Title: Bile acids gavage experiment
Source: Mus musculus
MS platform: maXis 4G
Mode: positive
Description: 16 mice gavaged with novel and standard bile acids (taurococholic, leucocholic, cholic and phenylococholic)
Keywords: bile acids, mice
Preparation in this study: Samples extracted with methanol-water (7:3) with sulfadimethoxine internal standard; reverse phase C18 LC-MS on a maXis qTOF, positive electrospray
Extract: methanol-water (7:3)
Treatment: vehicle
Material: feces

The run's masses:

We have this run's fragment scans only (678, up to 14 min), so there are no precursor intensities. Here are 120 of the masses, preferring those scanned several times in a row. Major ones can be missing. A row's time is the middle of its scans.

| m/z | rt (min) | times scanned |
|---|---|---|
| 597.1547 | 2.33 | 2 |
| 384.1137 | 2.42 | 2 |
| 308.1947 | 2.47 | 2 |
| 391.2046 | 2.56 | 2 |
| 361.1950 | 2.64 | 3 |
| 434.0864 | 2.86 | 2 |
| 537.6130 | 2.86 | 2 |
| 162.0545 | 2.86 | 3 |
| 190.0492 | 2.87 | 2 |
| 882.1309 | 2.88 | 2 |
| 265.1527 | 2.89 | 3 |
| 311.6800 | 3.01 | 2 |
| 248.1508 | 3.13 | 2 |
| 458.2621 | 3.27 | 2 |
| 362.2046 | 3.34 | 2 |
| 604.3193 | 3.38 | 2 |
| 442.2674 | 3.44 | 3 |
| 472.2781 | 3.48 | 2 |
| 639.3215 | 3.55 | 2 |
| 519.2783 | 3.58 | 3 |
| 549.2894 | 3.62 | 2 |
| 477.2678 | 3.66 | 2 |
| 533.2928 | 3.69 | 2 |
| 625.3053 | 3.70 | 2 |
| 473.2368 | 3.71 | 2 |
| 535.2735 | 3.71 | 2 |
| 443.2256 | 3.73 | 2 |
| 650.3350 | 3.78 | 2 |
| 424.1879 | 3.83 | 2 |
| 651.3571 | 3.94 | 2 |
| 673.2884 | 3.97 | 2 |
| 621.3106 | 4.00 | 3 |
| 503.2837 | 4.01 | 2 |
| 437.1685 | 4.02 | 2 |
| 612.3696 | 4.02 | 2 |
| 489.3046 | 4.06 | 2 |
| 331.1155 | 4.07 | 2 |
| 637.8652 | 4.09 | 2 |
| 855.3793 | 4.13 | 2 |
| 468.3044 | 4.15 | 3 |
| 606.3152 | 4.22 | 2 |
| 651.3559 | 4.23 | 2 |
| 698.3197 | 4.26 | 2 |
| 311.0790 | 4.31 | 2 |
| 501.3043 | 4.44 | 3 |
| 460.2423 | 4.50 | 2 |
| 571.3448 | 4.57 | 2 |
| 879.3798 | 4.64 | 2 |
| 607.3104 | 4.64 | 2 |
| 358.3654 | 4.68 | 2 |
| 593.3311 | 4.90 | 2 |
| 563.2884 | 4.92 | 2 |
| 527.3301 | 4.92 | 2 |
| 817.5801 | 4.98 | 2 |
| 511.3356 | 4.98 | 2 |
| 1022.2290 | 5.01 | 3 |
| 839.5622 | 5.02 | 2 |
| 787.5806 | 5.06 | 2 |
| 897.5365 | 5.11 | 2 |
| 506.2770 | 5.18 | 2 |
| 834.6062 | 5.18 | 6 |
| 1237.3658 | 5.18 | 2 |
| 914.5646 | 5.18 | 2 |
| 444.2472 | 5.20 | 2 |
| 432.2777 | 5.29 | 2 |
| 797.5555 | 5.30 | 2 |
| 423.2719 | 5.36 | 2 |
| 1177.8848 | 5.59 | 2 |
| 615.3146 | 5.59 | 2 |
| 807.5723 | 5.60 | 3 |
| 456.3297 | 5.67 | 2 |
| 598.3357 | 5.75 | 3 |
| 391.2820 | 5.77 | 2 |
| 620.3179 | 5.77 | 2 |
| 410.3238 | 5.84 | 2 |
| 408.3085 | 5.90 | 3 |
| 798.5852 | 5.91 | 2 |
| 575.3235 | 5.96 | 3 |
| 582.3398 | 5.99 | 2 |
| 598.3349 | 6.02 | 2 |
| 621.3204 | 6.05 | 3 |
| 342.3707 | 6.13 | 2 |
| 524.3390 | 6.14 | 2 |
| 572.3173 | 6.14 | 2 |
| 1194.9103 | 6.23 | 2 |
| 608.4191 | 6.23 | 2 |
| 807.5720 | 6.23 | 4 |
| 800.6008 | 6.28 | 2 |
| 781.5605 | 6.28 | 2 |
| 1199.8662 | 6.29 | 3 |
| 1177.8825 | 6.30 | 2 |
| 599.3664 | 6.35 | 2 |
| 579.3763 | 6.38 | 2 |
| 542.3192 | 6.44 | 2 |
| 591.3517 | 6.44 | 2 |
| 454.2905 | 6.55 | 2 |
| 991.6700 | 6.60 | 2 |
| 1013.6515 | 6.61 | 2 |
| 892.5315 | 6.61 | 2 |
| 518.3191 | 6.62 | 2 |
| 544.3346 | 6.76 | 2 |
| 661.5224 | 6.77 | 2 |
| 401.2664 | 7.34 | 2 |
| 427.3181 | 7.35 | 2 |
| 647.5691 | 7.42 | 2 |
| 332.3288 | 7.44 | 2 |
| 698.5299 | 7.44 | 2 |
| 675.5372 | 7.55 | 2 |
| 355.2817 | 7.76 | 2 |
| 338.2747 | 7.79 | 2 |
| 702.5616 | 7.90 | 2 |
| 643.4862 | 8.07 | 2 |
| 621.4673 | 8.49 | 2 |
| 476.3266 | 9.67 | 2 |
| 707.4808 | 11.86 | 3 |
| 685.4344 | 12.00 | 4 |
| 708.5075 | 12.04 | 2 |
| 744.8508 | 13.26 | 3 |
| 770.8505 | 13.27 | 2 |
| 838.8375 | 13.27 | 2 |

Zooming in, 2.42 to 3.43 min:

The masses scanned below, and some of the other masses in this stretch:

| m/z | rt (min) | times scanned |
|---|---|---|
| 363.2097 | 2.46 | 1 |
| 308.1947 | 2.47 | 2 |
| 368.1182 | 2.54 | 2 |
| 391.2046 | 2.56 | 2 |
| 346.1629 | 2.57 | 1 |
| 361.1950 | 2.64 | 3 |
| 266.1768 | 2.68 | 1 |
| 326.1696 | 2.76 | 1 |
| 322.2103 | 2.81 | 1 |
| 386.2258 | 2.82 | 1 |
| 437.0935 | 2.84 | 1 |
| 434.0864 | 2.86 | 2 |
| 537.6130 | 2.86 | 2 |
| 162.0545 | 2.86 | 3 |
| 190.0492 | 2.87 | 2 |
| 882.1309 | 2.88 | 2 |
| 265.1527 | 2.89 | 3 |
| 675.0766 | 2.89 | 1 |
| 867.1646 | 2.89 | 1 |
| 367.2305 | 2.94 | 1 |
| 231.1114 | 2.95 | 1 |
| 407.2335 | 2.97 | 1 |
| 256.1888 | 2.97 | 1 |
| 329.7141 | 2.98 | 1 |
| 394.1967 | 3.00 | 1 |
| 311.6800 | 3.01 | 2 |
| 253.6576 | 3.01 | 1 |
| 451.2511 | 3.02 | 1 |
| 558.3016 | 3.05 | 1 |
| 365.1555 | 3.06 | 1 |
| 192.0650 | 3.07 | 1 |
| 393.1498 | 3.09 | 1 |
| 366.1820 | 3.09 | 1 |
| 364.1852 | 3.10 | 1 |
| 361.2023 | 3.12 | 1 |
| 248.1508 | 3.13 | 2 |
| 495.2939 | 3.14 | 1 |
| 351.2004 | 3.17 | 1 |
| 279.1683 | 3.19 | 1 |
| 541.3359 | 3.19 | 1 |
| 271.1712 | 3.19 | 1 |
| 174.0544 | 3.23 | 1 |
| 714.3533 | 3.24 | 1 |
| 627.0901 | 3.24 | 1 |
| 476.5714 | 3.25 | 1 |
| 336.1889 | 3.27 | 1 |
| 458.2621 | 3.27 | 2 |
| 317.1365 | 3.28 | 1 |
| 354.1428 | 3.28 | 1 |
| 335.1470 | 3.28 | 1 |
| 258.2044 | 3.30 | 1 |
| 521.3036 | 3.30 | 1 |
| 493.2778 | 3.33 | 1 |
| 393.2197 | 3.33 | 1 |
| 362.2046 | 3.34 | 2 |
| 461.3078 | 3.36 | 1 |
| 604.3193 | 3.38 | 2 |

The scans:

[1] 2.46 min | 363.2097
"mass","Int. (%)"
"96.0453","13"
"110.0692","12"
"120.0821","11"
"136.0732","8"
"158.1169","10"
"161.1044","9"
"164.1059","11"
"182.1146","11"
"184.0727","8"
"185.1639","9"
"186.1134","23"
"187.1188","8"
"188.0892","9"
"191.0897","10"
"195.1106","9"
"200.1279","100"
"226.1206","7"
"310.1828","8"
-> Small ions: 96.0453 C5H6NO+. Formula: undetermined. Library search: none.

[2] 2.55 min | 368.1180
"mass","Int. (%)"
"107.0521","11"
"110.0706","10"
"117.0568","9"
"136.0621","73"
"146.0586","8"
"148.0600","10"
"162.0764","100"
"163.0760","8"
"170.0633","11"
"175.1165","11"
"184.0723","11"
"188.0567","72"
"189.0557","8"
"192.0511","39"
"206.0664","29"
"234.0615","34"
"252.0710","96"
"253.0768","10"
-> Ion C14H18N5O7+, likely [M+H]+ of C14H17N5O7; structure open. Likely class: Purine nucleosides.
Candidates for C14H17N5O7 [M+H]+, with the chance of each:
- O=C(O)CC(Nc1ncnc2c1ncn2C1CC(O)C(CO)O1)C(=O)O (in silico) 21%
- other 79%
Fragment ions:
- 110.0706 C5H8N3+
- 136.0621 C5H6N5+
- 148.0600 C5H10NO4+
- 163.0760 C10H11O2+
- 188.0567 C8H6N5O+
- 189.0557 C11H9O3+
- 206.0664 C8H8N5O2+
- 252.0710 C9H10N5O4+

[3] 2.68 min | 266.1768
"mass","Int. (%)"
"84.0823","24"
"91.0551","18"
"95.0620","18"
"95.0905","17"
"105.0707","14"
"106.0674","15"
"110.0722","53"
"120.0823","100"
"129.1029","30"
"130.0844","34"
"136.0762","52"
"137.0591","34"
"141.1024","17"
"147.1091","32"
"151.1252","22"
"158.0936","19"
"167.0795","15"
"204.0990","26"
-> Small ions: 136.0762 C8H10NO+, 129.1029 C6H13N2O+, 105.0707 C8H9+, 91.0551 C7H7+. Commonly read as 136.0762 (tyrosine immonium), 91.0551 (benzyl or tropylium), though other structures fit. Formula: undetermined. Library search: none.

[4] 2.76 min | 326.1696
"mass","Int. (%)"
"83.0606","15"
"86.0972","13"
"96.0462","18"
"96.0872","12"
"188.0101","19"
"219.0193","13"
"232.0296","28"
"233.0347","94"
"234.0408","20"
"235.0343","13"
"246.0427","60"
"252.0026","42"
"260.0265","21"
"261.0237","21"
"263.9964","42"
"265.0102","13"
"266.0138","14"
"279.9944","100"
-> Small ions: 86.0972 C5H12N+, 83.0606 C4H7N2+. Formula: undetermined. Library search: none.

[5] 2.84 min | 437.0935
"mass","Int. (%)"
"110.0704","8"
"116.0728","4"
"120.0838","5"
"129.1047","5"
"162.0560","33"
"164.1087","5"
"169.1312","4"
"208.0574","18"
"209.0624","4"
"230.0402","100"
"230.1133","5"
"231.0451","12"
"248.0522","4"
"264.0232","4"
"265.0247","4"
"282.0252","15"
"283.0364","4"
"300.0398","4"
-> Ion formula C20H18N2NaO8+; adduct and structure open.
Fragment ions:
- 162.0560 C9H8NO2+
- 208.0574 C8H11NNaO4+
- 282.0252 C11H8NO8+

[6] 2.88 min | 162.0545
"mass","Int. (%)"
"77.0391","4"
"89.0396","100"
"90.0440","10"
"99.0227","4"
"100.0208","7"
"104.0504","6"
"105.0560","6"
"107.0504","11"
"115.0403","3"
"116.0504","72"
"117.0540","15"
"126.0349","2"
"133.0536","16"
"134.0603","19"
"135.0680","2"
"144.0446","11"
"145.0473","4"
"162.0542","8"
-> Ion formula C9H8NO2+; adduct and structure open. Likely class: Quinolines and derivatives.
Fragment ions:
- 89.0396 C7H5+ (loss of C2H3NO2)
- 104.0504 C7H6N+ (loss of C2H2O2)
- 116.0504 C8H6N+ (loss of CH2O2)
- 134.0603 C8H8NO+ (loss of CO)
- 144.0446 C9H6NO+ (loss of H2O)
- 162.0542 C9H8NO2+ precursor

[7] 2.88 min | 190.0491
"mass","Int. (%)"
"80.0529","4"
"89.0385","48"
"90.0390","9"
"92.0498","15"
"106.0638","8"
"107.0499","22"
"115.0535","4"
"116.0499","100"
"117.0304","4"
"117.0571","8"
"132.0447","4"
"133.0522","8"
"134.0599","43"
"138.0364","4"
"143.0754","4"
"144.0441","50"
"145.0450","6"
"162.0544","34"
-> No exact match. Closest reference: 3-Cyano-7-hydroxycoumarin, N#Cc1cc2ccc(O)cc2oc1=O ([M+H]+ 188.0342), shifted by +2.0157 (+H2). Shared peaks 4, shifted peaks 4. So [M+H]+ of C10H7NO3. Most simply two more hydrogens (a reduced form), position undetermined. Treat the relationship as a lead only.
Fragment ions:
- 89.0385 C7H5+
- 106.0638 C7H8N+ (loss of C3O3)
- 107.0499 C7H7O+ (loss of C3HNO2)
- 116.0499 C8H6N+ (loss of C2H2O3)
- 132.0447 C8H6NO+ (loss of C2H2O2)
- 134.0599 C8H8NO+ (loss of C2O2)
- 144.0441 C9H6NO+ (loss of CH2O2)
- 162.0544 C9H8NO2+ (loss of CO)

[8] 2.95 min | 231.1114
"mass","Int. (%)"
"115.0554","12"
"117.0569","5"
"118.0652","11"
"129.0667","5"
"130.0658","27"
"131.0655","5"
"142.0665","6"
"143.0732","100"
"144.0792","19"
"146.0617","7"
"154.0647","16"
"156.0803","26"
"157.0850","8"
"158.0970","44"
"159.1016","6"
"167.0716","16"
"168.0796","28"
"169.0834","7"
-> C13H14N2O2, seen as [M+H]+. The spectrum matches Tetrahydroharman-3-carboxylic acid, CC1NC(C(=O)O)Cc2c1[nH]c1ccccc21 (MSI level 2). (Alkaloids and derivatives / Harmala alkaloids).
Fragment ions:
- 118.0652 C8H8N+
- 129.0667 C5H9N2O2+
- 130.0658 C9H8N+ indolylmethyl (quinolinium)
- 154.0647 C11H8N+ (loss of C2H7NO2)
- 156.0803 C11H10N+ (loss of C2H5NO2)
- 158.0970 C11H12N+ (loss of C2H3NO2)
- 168.0796 C12H10N+ (loss of CH5NO2)

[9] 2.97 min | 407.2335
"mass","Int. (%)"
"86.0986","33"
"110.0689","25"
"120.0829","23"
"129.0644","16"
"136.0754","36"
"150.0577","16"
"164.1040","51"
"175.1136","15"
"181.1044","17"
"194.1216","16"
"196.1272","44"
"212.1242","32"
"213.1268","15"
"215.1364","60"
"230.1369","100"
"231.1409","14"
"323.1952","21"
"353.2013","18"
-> Mass differences fit 3 H2O to 353.2013. Formula: undetermined. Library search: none.

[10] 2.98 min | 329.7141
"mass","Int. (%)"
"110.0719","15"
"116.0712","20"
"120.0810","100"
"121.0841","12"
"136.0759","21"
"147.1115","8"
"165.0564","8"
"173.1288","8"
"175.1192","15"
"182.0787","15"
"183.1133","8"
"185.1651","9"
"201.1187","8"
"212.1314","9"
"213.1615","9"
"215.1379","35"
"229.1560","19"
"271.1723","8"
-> Small ions: 120.0810 C8H10N+, 116.0712 C5H10NO2+. Commonly read as 120.0810 (phenylalanine immonium), though other structures fit. Formula: undetermined. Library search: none.

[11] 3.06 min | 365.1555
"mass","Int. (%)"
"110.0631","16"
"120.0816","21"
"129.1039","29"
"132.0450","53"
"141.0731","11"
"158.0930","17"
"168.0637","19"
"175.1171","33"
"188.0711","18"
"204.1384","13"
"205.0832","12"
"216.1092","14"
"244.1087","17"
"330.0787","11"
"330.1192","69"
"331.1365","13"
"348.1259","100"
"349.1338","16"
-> Mass differences fit H2O + NH3 to 330.1192. Small ions: 120.0816 C8H10N+. Commonly read as 120.0816 (phenylalanine immonium), though other structures fit. Formula: undetermined. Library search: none.

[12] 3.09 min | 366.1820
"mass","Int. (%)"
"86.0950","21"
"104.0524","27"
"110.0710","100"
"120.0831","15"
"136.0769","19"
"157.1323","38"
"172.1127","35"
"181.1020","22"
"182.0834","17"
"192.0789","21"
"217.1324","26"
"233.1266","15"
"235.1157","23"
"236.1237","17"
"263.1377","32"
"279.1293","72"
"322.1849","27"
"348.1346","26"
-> Small ions: 172.1127 C12H14N+, 86.0950 C5H12N+. Commonly read as 86.0950 (leucine or isoleucine immonium), though other structures fit. Candidate ion formulas, none certain: C18H28N3O3S+, score 0.16. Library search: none.

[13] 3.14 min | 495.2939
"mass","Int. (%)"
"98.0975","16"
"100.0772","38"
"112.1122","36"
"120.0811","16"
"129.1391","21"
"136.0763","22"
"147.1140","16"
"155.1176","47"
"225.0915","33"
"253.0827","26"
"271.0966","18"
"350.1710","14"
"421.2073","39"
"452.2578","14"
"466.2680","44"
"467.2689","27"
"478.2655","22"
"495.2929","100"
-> Ion C28H39N4O4+, likely [M+H]+ of C28H38N4O4; structure open.
Candidates for C28H38N4O4 [M+H]+, with the chance of each:
- O=C1CC2NCCCNCCCCN(CCCN1)C(=O)CCc1ccc(O)c(c1)Oc1ccc2cc1 (in silico) 14%
- O=C1CC2NCCCNCCCCN(CCCN1)C(=O)C(Cc1ccc(O)cc1)c1cc2ccc1O (in silico) 3%
- other 83%
Fragment ions:
- 98.0975 C6H12N+
- 112.1122 C7H14N+
- 120.0811 C8H10N+
- 129.1391 C7H17N2+
- 136.0763 C8H10NO+
- 155.1176 C8H15N2O+
- 225.0915 C15H13O2+
- 466.2680 C27H36N3O4+ (loss of CH3N)
- 478.2655 C28H36N3O4+ (loss of NH3)
- 495.2929 C28H39N4O4+ precursor

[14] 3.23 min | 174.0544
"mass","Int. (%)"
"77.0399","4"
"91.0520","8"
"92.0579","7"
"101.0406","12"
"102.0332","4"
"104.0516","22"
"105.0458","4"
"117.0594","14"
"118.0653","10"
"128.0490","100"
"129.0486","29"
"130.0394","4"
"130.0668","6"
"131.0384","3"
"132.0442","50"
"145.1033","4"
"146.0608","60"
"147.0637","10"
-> [M+H-H2O]+ of C10H9NO3; a weak lead is (2-oxo-2,3-dihydro-1H-indol-3-yl)acetic acid, O=C(O)CC1C(O)=Nc2ccccc21 or something close to it. Another ion of the same compound would help confirm this.
Fragment ions:
- 102.0332 C7H4N+ (loss of C3H4O2)
- 118.0653 C8H8N+ (loss of C2O2)
- 128.0490 C9H6N+ (loss of CH2O2)
- 132.0442 C8H6NO+ (loss of C2H2O)
- 146.0608 C9H8NO+ (loss of CO)

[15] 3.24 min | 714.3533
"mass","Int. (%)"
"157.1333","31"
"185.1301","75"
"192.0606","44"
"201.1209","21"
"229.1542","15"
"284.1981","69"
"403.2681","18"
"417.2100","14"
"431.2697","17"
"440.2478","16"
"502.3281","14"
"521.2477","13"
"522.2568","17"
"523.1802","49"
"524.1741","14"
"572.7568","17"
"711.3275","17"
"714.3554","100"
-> Formula: undetermined. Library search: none.

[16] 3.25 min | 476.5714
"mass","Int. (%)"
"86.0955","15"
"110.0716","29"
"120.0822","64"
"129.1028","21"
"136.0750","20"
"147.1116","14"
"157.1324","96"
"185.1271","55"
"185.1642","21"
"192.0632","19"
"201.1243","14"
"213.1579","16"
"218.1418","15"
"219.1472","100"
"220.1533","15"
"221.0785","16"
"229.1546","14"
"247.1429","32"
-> Small ions: 147.1116 C6H15N2O2+, 129.1028 C6H13N2O+, 86.0955 C5H12N+. Formula: undetermined. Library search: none.

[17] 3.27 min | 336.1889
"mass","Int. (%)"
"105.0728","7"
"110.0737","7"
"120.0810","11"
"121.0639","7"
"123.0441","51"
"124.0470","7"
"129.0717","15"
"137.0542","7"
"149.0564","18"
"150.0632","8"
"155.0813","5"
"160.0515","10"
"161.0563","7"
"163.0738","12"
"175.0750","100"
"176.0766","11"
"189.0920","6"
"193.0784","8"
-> Ion formula probably C17H26N3O4+. A better scan would help confirm this.
Candidates for C17H25N3O4 [M+H]+, with the chance of each:
- Gly-Leu-Phe, CC(C)CC(NC(=O)CN)C(=O)NC(Cc1ccccc1)C(=O)O 15%
- Leu-Gly-Phe, CC(C)CC(N)C(=O)NCC(=O)NC(Cc1ccccc1)C(=O)O 10%
- Phe-Gly-Leu, CC(C)CC(NC(=O)CNC(=O)C(N)Cc1ccccc1)C(=O)O 4%
- other 71%
Fragment ions:
- 120.0810 C8H10N+
- 121.0639 C8H9O+
- 123.0441 C7H7O2+
- 137.0542 C3H9N2O4+
- 149.0564 C4H9N2O4+
- 155.0813 C7H11N2O2+
- 161.0563 C5H9N2O4+
- 175.0750 C11H11O2+
- 189.0920 C12H13O2+

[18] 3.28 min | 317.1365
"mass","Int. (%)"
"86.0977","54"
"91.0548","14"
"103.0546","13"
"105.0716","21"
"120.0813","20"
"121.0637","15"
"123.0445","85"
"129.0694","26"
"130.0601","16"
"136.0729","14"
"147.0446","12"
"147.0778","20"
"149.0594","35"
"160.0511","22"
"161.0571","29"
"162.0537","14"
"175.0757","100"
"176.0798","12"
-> Small ions: 129.0694 C10H9+, 120.0813 C8H10N+, 103.0546 C8H7+, 91.0548 C7H7+. Commonly read as 120.0813 (phenylalanine immonium), though other structures fit. Formula: undetermined. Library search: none.

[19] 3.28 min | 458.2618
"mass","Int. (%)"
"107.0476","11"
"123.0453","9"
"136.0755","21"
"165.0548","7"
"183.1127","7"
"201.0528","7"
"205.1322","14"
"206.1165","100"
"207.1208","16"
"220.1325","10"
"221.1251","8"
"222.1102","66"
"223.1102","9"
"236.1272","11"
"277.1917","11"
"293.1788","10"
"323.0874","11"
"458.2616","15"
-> Ion C25H36N3O5+, likely [M+H]+ of C25H35N3O5; structure open. Likely class: Phenols. A better scan would help confirm this.
Candidates for C25H35N3O5 [M+H]+, with the chance of each:
- O=C(CCc1ccc(O)c(O)c1)NCCCCNCCCNC(=O)CCc1cccc(O)c1 (in silico) 14%
- O=C(CCc1ccc(O)c(O)c1)NCCCCNCCCNC(=O)CCc1ccc(O)cc1 (in silico) 3%
- other 83%
Fragment ions:
- 136.0755 C8H10NO+
- 165.0548 C9H9O3+
- 183.1127 C9H15N2O2+
- 205.1322 C12H17N2O+
- 206.1165 C12H16NO2+
- 220.1325 C13H18NO2+
- 236.1272 C13H18NO3+
- 277.1917 C16H25N2O2+
- 458.2616 C25H36N3O5+ precursor

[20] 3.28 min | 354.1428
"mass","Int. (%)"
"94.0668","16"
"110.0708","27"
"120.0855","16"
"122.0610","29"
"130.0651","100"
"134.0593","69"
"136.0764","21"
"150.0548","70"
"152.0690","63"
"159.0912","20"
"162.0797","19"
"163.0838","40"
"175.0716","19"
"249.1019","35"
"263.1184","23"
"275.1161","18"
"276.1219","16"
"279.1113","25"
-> Ion C19H20N3O4+, likely [M+H]+ of C19H19N3O4; structure open.
Fragment ions:
- 110.0708 C5H8N3+
- 122.0610 C7H8NO+
- 130.0651 C9H8N+
- 134.0593 C8H8NO+
- 136.0764 C8H10NO+
- 150.0548 C8H8NO2+
- 159.0912 C10H11N2+
- 175.0716 C6H11N2O4+
- 249.1019 C16H13N2O+
- 263.1184 C17H15N2O+ (loss of C2H5NO3)
- 275.1161 C18H15N2O+ (loss of CH5NO3)
- 276.1219 C15H18NO4+ (loss of C4H2N2)
- 279.1113 C17H15N2O2+ (loss of C2H5NO2)

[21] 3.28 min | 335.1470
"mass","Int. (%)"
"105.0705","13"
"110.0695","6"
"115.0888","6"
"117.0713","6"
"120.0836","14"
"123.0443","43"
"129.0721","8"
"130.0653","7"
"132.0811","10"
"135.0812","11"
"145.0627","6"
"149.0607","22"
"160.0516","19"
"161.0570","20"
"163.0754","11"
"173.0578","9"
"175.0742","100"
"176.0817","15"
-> Ion formula probably C18H23O6+.
Fragment ions:
- 105.0705 C8H9+
- 123.0443 C7H7O2+
- 135.0812 C9H11O+
- 149.0607 C9H9O2+
- 163.0754 C10H11O2+
- 175.0742 C11H11O2+

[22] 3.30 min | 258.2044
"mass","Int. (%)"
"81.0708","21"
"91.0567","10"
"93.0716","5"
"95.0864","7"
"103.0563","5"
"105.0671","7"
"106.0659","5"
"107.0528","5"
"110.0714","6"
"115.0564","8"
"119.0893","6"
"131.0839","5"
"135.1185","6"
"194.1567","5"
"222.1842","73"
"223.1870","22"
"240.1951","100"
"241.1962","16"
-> Ion C14H28NO3+, likely [M+H]+ of C14H27NO3; structure open.
Candidates for C14H27NO3 [M+H]+, with the chance of each:
- CC1NC(CCCCCCCC(=O)O)CCC1O 12%
- other 88%
Fragment ions:
- 81.0708 C6H9+
- 95.0864 C7H11+
- 106.0659 C7H8N+
- 222.1842 C14H24NO+ (loss of 2 H2O)
- 240.1951 C14H26NO2+ (loss of H2O)

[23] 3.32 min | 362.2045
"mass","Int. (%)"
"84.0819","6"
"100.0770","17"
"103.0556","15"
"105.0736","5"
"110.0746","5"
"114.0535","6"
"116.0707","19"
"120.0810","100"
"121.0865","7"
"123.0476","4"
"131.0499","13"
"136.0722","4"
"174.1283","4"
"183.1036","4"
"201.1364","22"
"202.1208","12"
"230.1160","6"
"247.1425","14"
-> [M+H]+ of C19H27N3O4; a weak lead is Val-Phe-Pro, CC(C)C(N)C(=O)NC(Cc1ccccc1)C(=O)N1CCCC1C(=O)O or something close to it. Likely class: Carboxylic acids and derivatives.
Candidates for C19H27N3O4 [M+H]+, with the chance of each:
- Val-Phe-Pro, CC(C)C(N)C(=O)NC(Cc1ccccc1)C(=O)N1CCCC1C(=O)O 7%
- Phe-Val-Pro, CC(C)C(NC(=O)C(N)Cc1ccccc1)C(=O)N1CCCC1C(=O)O 5%
- other 88%
Fragment ions:
- 84.0819 C5H10N+
- 114.0535 C5H8NO2+
- 116.0707 C5H10NO2+
- 120.0810 C8H10N+
- 131.0499 C9H7O+
- 174.1283 C12H16N+
- 202.1208 C13H16NO+
- 230.1160 C14H16NO2+
- 247.1425 C14H19N2O2+

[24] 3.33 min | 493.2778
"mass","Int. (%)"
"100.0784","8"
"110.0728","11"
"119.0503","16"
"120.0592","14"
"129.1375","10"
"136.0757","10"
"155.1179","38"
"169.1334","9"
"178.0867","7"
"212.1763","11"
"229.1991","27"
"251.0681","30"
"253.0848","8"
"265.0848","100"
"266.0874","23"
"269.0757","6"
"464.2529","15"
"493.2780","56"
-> Ion C28H37N4O4+, likely [M+H]+ of C28H36N4O4; structure open.
Candidates for C28H36N4O4 [M+H]+, with the chance of each:
- O=C1C2c3cc(ccc3OC2c2ccc(O)cc2)C2CC(O)=NCCCN1CCCCNCCCN2 27%
- O=C1CC2NCCCNCCCCN(CCCN1)C(=O)C=Cc1ccc(O)c(c1)Oc1ccc2cc1 15%
- O=C1CC2NCCCNCCCCN(CCCN1)C(=O)C1c3c(cccc32)OC1c1ccc(O)cc1 14%
- other 44%
Fragment ions:
- 129.1375 C7H17N2+
- 136.0757 C8H10NO+
- 155.1179 C8H15N2O+
- 169.1334 C9H17N2O+
- 178.0867 C10H12NO2+
- 212.1763 C11H22N3O+
- 253.0848 C16H13O3+
- 265.0848 C17H13O3+
- 464.2529 C27H34N3O4+ (loss of CH3N)
- 493.2780 C28H37N4O4+ precursor

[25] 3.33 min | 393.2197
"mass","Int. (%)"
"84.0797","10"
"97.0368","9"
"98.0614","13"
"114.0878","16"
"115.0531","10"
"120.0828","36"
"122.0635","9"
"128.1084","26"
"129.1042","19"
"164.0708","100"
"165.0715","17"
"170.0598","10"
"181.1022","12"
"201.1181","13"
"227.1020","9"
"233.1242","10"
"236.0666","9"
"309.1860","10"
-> Small ions: 84.0797 C5H10N+. Formula: undetermined. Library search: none.

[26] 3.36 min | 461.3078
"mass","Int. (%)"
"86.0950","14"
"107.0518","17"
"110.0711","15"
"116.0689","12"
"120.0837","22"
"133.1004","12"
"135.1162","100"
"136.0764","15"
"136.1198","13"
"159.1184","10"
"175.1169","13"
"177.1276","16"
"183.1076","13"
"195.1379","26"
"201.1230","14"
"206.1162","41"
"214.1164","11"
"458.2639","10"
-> Small ions: 136.0764 C8H10NO+, 135.1162 C10H15+. Commonly read as 136.0764 (tyrosine immonium), though other structures fit. Formula: undetermined. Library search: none.

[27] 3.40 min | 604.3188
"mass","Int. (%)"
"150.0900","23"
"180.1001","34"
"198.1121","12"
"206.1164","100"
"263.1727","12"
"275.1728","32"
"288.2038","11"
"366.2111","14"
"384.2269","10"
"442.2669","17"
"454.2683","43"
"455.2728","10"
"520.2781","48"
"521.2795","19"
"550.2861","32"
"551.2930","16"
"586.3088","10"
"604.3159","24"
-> Mass differences fit H2O to 586.3088, 3 H2O to 550.2861, C6H10O5 to 442.2669. Candidate ion formulas, none certain: C31H46N3O9+, score 0.14. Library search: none.

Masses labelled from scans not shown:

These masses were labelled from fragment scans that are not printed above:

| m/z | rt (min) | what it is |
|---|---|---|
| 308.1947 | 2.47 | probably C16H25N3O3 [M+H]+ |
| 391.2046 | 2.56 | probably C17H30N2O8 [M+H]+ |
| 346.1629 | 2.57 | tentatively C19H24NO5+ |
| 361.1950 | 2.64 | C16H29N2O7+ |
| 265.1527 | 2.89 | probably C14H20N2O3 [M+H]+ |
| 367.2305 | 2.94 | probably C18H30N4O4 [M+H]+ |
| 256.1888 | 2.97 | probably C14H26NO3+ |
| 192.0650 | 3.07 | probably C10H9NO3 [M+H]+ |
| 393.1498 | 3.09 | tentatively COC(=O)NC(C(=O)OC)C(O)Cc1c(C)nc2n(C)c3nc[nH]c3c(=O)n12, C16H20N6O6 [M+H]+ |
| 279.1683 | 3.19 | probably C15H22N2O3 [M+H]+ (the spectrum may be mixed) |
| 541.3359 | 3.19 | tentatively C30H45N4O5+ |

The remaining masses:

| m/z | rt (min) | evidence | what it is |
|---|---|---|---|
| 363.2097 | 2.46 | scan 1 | unknown |
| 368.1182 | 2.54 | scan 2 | probably C14H17N5O7 [M+H]+ |
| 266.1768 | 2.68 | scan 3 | unknown |
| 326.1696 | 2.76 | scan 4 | unknown |
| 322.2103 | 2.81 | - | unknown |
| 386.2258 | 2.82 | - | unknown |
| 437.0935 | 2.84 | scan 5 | C20H18N2NaO8+ |
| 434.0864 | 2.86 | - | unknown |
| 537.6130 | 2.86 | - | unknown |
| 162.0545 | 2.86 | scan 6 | C9H8NO2+ |
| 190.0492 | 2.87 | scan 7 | probably C10H7NO3 [M+H]+ |
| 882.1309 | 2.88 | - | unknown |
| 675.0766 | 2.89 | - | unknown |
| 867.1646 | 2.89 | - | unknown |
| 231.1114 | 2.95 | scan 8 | putatively Tetrahydroharman-3-carboxylic acid, C13H14N2O2 [M+H]+ |
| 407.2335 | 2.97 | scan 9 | unknown |
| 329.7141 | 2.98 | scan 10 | unknown |
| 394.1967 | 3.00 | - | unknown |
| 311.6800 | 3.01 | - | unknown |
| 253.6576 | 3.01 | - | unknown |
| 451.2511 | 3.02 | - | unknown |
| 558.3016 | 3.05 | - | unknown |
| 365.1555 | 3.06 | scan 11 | unknown |
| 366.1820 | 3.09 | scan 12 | unknown |
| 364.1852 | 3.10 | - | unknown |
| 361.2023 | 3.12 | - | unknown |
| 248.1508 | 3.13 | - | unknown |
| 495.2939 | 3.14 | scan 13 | probably C28H38N4O4 [M+H]+ |
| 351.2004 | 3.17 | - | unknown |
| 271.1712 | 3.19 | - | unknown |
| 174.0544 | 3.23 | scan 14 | tentatively (2-oxo-2,3-dihydro-1H-indol-3-yl)acetic acid or an isomer, C10H9NO3 [M+H-H2O]+ |
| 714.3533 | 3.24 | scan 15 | unknown |
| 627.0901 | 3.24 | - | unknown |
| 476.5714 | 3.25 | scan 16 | unknown |
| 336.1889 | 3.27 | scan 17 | tentatively C17H26N3O4+ |
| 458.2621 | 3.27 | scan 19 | probably C25H35N3O5 [M+H]+ |
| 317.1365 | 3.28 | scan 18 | unknown |
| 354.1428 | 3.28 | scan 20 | probably C19H19N3O4 [M+H]+ |
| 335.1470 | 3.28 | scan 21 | tentatively C18H23O6+ |
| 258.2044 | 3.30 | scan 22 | probably C14H27NO3 [M+H]+ |
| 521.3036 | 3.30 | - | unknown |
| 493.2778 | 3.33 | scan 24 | probably C28H36N4O4 [M+H]+ |
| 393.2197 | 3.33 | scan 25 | unknown |
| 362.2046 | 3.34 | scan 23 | tentatively Val-Phe-Pro or an isomer, C19H27N3O4 [M+H]+ |
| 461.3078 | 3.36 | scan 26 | unknown |
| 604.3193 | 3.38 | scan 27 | unknown |